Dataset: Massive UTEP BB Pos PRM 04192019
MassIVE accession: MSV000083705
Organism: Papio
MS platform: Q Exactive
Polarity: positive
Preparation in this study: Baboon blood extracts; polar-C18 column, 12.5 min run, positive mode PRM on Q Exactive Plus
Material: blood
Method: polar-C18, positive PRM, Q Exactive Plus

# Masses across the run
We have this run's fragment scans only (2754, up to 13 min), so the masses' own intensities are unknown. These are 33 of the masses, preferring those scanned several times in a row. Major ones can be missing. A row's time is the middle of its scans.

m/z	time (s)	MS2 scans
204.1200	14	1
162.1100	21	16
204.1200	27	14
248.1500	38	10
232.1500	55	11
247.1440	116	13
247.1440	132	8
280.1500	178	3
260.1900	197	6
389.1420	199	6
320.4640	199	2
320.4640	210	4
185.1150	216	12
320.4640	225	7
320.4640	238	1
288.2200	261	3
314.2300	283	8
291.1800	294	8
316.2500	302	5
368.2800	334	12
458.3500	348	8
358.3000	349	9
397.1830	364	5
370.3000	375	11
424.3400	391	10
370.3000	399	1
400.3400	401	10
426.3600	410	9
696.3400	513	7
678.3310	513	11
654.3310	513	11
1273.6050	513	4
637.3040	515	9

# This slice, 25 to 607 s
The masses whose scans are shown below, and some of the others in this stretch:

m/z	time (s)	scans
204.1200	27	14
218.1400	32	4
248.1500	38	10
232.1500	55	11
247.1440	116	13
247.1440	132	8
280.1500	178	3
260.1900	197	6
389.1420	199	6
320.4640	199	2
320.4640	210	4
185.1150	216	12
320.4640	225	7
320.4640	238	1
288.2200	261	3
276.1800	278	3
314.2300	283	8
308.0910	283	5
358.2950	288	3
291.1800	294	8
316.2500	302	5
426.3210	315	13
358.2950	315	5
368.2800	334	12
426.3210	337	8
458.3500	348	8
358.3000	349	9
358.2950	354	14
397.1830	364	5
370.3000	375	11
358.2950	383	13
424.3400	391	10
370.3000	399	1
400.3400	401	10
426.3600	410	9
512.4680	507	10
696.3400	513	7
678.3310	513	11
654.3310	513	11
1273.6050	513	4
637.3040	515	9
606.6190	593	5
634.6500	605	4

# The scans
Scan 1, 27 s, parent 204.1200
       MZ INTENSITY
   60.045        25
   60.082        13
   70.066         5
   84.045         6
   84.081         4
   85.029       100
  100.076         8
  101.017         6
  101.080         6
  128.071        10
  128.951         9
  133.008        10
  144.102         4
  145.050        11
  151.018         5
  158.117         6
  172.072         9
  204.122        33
The ion is C9H18NO4+.
Peak formulas, by exact mass: m/z 60.045 C2H6NO+; m/z 60.082 C3H10N+; m/z 70.066 C4H8N+; m/z 84.045 C4H6NO+; m/z 84.081 C5H10N+; m/z 85.029 C4H5O2+; m/z 100.076 C5H10NO+; m/z 128.071 C6H10NO2+ loss of C3H8O2; m/z 144.102 C7H14NO2+ loss of C2H4O2; m/z 145.050 C6H9O4+ loss of C3H9N; m/z 158.117 C8H16NO2+ loss of CH2O2; m/z 204.122 C9H18NO4+ precursor

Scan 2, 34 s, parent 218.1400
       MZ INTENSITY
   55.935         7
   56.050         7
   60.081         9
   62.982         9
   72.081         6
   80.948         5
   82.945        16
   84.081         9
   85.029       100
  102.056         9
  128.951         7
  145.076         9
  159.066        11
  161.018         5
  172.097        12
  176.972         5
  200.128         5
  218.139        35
The ion is C10H20NO4+.
Peak formulas, by exact mass: m/z 56.050 C3H6N+; m/z 60.081 C3H10N+; m/z 72.081 C4H10N+; m/z 84.081 C5H10N+; m/z 85.029 C4H5O2+; m/z 102.056 C4H8NO2+; m/z 159.066 C7H11O4+ loss of C3H9N; m/z 172.097 C8H14NO3+ loss of C2H6O; m/z 200.128 C10H18NO3+ loss of H2O; m/z 218.139 C10H20NO4+ precursor

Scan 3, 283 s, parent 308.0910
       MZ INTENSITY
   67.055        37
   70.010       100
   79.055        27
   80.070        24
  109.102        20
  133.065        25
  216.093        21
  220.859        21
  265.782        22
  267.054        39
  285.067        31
By mass alone: 109.102 C8H13+, 79.055 C6H7+, 67.055 C5H7+.

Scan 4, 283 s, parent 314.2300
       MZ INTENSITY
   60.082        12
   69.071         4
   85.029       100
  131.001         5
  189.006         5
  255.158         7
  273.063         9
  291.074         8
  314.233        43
The ion is C17H32NO4+. Class: Fatty Acyls.
Peak formulas, by exact mass: m/z 60.082 C3H10N+; m/z 85.029 C4H5O2+; m/z 255.158 C14H23O4+ loss of C3H9N; m/z 314.233 C17H32NO4+ precursor

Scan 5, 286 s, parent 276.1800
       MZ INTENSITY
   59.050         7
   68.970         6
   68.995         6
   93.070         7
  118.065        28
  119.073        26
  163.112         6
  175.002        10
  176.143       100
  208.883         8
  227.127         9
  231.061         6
Ion formula probably C13H26NO5+. This scan alone may not settle the call.
Peak formulas, by exact mass: m/z 59.050 C3H7O+; m/z 93.070 C7H9+; m/z 118.065 C8H8N+; m/z 163.112 C11H15O+; m/z 176.143 C12H18N+; m/z 227.127 C12H19O4+

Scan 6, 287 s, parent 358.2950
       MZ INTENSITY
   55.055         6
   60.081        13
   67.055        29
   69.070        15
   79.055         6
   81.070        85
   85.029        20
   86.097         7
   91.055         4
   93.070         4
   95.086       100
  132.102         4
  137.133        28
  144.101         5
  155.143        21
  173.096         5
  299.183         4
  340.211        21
Ion formula probably C20H40NO4+.
Peak formulas, by exact mass: m/z 55.055 C4H7+; m/z 60.081 C3H10N+; m/z 67.055 C5H7+; m/z 69.070 C5H9+; m/z 79.055 C6H7+; m/z 81.070 C6H9+; m/z 85.029 C4H5O2+; m/z 86.097 C5H12N+; m/z 91.055 C7H7+; m/z 93.070 C7H9+; m/z 95.086 C7H11+; m/z 137.133 C10H17+; m/z 144.101 C7H14NO2+; m/z 155.143 C10H19O+; m/z 173.096 C12H13O+

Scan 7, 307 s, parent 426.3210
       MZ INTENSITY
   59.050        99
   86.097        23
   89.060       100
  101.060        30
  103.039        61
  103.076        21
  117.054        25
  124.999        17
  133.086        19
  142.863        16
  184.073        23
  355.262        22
The ion is C24H44NO5+.
Peak formulas, by exact mass: m/z 59.050 C3H7O+; m/z 86.097 C5H12N+; m/z 101.060 C5H9O2+; m/z 103.039 C4H7O3+; m/z 103.076 C5H11O2+; m/z 117.054 C5H9O3+; m/z 355.262 C24H35O2+

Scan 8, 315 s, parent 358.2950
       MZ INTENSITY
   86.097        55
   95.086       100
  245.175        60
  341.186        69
The ion is C20H40NO4+.
Peak formulas, by exact mass: m/z 86.097 C5H12N+; m/z 95.086 C7H11+; m/z 245.175 C13H25O4+

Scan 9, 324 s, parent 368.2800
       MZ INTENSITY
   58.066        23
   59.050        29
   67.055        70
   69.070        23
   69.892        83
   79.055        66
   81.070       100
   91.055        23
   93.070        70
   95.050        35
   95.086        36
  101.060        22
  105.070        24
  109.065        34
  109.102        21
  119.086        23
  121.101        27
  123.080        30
The ion is C21H38NO4+.
Peak formulas, by exact mass: m/z 58.066 C3H8N+; m/z 59.050 C3H7O+; m/z 67.055 C5H7+; m/z 69.070 C5H9+; m/z 79.055 C6H7+; m/z 81.070 C6H9+; m/z 91.055 C7H7+; m/z 93.070 C7H9+; m/z 95.050 C6H7O+; m/z 95.086 C7H11+; m/z 101.060 C5H9O2+; m/z 105.070 C8H9+; m/z 109.065 C7H9O+; m/z 109.102 C8H13+; m/z 119.086 C9H11+; m/z 121.101 C9H13+; m/z 123.080 C8H11O+

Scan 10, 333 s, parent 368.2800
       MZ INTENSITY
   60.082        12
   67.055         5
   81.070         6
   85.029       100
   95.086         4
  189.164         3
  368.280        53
The ion is C21H38NO4+. Class: Fatty Acyls.
Peak formulas, by exact mass: m/z 60.082 C3H10N+; m/z 67.055 C5H7+; m/z 81.070 C6H9+; m/z 85.029 C4H5O2+; m/z 95.086 C7H11+; m/z 368.280 C21H38NO4+ precursor

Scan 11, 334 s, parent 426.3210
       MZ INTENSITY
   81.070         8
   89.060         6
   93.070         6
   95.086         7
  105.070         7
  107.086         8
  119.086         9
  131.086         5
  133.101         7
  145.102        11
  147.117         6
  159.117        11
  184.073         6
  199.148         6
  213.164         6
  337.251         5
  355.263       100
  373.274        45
[M+NH4]+ of cholic acid (C24H40O5); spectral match. C1CC(C(C)CCC(=O)O)C2(C)C(O)CC3C(C(O)CC4CC(O)CCC43C)C12. Class: Lipids and lipid-like molecules > Steroids and steroid derivatives.
Peak formulas, by exact mass: m/z 81.070 C6H9+; m/z 93.070 C7H9+; m/z 95.086 C7H11+; m/z 105.070 C8H9+; m/z 107.086 C8H11+; m/z 119.086 C9H11+; m/z 131.086 C10H11+; m/z 133.101 C10H13+; m/z 145.102 C11H13+; m/z 147.117 C11H15+; m/z 159.117 C12H15+; m/z 199.148 C15H19+; m/z 213.164 C16H21+; m/z 337.251 C24H33O+; m/z 355.263 C24H35O2+; m/z 373.274 C24H37O3+ loss of 2 H2O + NH3

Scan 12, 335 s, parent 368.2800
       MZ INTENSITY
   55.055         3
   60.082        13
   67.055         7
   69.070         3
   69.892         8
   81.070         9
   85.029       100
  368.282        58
acylcarnitine; CAR 14:2; C21H37NO4; [M+H]+.
Peak formulas, by exact mass: m/z 60.082 C3H10N+; m/z 67.055 C5H7+; m/z 81.070 C6H9+; m/z 85.029 C4H5O2+; m/z 368.282 C21H38NO4+ precursor

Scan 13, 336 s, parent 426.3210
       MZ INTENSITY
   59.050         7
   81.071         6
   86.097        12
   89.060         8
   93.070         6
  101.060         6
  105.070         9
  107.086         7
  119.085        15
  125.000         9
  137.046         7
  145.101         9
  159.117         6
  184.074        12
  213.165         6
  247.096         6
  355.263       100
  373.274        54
The ion is C24H44NO5+. Class: Steroids and steroid derivatives.
Peak formulas, by exact mass: m/z 59.050 C3H7O+; m/z 81.071 C6H9+; m/z 93.070 C7H9+; m/z 101.060 C5H9O2+; m/z 105.070 C8H9+; m/z 107.086 C8H11+; m/z 119.085 C9H11+; m/z 137.046 C4H9O5+; m/z 145.101 C11H13+; m/z 159.117 C12H15+; m/z 213.165 C16H21+; m/z 355.263 C24H35O2+; m/z 373.274 C24H37O3+ loss of 2 H2O + NH3

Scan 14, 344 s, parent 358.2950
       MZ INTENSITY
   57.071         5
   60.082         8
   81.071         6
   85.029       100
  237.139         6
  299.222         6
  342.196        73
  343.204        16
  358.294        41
Lipid: CAR 13:0 (C20H39NO4, [M+H]+). The spectrum gives chain length, not branching or attachment site.
Peak formulas, by exact mass: m/z 57.071 C4H9+; m/z 60.082 C3H10N+; m/z 81.071 C6H9+; m/z 85.029 C4H5O2+; m/z 299.222 C17H31O4+ loss of C3H9N; m/z 358.294 C20H40NO4+ precursor

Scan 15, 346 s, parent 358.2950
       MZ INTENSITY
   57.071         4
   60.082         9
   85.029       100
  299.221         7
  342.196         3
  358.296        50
acylcarnitine; CAR 13:0; C20H39NO4; [M+H]+. The spectrum gives chain length, not branching or attachment site.
Peak formulas, by exact mass: m/z 57.071 C4H9+; m/z 60.082 C3H10N+; m/z 85.029 C4H5O2+; m/z 299.221 C17H31O4+ loss of C3H9N; m/z 358.296 C20H40NO4+ precursor

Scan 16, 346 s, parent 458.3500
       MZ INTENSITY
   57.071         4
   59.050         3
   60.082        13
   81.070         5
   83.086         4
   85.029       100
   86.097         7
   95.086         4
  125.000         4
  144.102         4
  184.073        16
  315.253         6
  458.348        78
Lipid: CAR 18:1;O2 (C25H47NO6, [M+H]+). The places of the oxygens and of any double bond are not determined.
Peak formulas, by exact mass: m/z 60.082 C3H10N+; m/z 81.070 C6H9+; m/z 83.086 C6H11+; m/z 85.029 C4H5O2+; m/z 86.097 C5H12N+; m/z 144.102 C7H14NO2+; m/z 315.253 C18H35O4+; m/z 458.348 C25H48NO6+ precursor

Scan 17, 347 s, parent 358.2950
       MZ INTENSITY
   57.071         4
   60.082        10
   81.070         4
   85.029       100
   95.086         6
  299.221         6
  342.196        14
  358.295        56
CAR 13:0, C20H39NO4, [M+H]+; acylcarnitine by its class-specific fragments.
Peak formulas, by exact mass: m/z 60.082 C3H10N+; m/z 81.070 C6H9+; m/z 85.029 C4H5O2+; m/z 95.086 C7H11+; m/z 299.221 C17H31O4+ loss of C3H9N; m/z 358.295 C20H40NO4+ precursor

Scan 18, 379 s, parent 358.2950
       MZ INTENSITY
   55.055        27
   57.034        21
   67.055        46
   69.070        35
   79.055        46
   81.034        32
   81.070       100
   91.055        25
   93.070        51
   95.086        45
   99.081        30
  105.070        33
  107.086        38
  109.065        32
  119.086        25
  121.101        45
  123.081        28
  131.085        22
Level 3: related to the [M+NH4]+ ion of 14-hydroxy-14-(hydroxymethyl)-5,9-dimethyltetracyclo[11.2.1.0,.0,]hexadecane-5-carboxylic acid, CC1(C(=O)O)CCCC2(C)C3CCC4CC3(CCC12)CC4(O)CO, with +H4 (+4.0313 Da). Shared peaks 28, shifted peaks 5. So [M+NH4]+ of C20H36O4. Reads as four more hydrogens. The formula is firmer than the structure.
Peak formulas, by exact mass: m/z 55.055 C4H7+; m/z 57.034 C3H5O+; m/z 67.055 C5H7+; m/z 69.070 C5H9+; m/z 79.055 C6H7+; m/z 81.070 C6H9+; m/z 91.055 C7H7+; m/z 93.070 C7H9+; m/z 95.086 C7H11+; m/z 99.081 C6H11O+; m/z 105.070 C8H9+; m/z 107.086 C8H11+; m/z 109.065 C7H9O+; m/z 119.086 C9H11+; m/z 121.101 C9H13+; m/z 123.081 C8H11O+; m/z 131.085 C10H11+

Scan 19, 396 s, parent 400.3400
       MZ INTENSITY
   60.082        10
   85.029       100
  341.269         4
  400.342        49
The ion is C23H46NO4+. Class: Fatty Acyls.
Peak formulas, by exact mass: m/z 60.082 C3H10N+; m/z 85.029 C4H5O2+; m/z 341.269 C20H37O4+ loss of C3H9N; m/z 400.342 C23H46NO4+ precursor

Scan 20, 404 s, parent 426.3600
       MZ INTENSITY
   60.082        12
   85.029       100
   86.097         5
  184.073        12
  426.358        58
The ion is C25H48NO4+. Class: Fatty Acyls.
Peak formulas, by exact mass: m/z 60.082 C3H10N+; m/z 85.029 C4H5O2+; m/z 86.097 C5H12N+; m/z 426.358 C25H48NO4+ precursor

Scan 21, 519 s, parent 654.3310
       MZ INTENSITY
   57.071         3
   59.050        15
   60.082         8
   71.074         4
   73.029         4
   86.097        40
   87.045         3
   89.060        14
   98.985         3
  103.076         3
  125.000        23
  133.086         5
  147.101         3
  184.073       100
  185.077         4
Ion formula probably C33H54NO8P2+. This scan alone may not settle the call.
Peak formulas, by exact mass: m/z 59.050 C3H7O+; m/z 125.000 C2H6O4P+

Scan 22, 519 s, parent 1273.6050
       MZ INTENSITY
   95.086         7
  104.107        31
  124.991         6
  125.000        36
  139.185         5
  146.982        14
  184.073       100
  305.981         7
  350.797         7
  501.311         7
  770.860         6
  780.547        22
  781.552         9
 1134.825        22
By mass alone: 104.107 C5H14NO+, 95.086 C7H11+. Commonly read as 104.107 (choline), though other structures fit.

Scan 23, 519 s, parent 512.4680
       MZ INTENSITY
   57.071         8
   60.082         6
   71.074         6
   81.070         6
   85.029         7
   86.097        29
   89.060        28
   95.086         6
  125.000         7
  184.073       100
By mass alone: 95.086 C7H11+, 89.060 C4H9O2+, 86.097 C5H12N+, 85.029 C4H5O2+, 81.070 C6H9+, 60.082 C3H10N+, 57.071 C4H9+. Commonly read as 89.060 (polyethylene glycol unit), though other structures fit.

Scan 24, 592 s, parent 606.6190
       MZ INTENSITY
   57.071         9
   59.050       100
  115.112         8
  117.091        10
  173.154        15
The ion is best explained as C40H80NO2+.
Peak formulas, by exact mass: m/z 57.071 C4H9+; m/z 59.050 C3H7O+; m/z 115.112 C7H15O+; m/z 117.091 C6H13O2+; m/z 173.154 C10H21O2+

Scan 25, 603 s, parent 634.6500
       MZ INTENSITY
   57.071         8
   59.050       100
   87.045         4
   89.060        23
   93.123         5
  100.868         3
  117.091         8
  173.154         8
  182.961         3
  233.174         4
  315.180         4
The ion is best explained as C42H84NO2+.
Peak formulas, by exact mass: m/z 57.071 C4H9+; m/z 59.050 C3H7O+; m/z 87.045 C4H7O2+; m/z 117.091 C6H13O2+; m/z 173.154 C10H21O2+

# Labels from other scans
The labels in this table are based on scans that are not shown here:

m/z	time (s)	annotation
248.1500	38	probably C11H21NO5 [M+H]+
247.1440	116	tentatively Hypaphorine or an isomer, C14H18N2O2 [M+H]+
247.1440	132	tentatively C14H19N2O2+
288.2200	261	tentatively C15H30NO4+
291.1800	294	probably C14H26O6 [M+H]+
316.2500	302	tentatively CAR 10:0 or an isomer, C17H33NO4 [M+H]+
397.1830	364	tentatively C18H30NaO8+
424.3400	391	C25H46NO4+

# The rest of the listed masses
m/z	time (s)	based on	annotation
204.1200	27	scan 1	C9H18NO4+
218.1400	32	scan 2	C10H20NO4+
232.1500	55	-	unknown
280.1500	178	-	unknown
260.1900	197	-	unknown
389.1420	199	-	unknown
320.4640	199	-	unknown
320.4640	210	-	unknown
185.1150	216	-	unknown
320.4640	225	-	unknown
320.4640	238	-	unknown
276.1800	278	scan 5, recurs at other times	tentatively C13H26NO5+ (perhaps background, or a peak's tail)
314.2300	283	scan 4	C17H32NO4+
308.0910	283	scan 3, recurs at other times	unknown (perhaps background, or a peak's tail)
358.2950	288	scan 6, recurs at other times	tentatively C20H40NO4+ (perhaps background, or a peak's tail)
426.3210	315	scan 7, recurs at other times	C24H44NO5+ (perhaps background, or a peak's tail)
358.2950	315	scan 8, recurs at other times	C20H40NO4+ (perhaps background, or a peak's tail)
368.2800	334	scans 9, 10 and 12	CAR 14:2, C21H37NO4 [M+H]+
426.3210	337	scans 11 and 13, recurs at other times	putatively cholic acid, C24H40O5 [M+NH4]+ (perhaps background, or a peak's tail)
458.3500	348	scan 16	CAR 18:1;O2, C25H47NO6 [M+H]+
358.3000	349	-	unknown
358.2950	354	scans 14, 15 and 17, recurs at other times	CAR 13:0, C20H39NO4 [M+H]+ (perhaps background, or a peak's tail)
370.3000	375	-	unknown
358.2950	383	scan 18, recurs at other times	probably C20H36O4 [M+NH4]+ (perhaps background, or a peak's tail)
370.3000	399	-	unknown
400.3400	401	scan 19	C23H46NO4+
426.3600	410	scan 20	C25H48NO4+
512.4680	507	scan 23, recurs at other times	unknown (perhaps background, or a peak's tail)
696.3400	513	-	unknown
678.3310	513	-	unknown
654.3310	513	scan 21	tentatively C33H54NO8P2+
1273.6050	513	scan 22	unknown
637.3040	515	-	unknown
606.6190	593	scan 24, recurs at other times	C40H80NO2+ (perhaps background, or a peak's tail)
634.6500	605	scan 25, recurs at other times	C42H84NO2+ (perhaps background, or a peak's tail)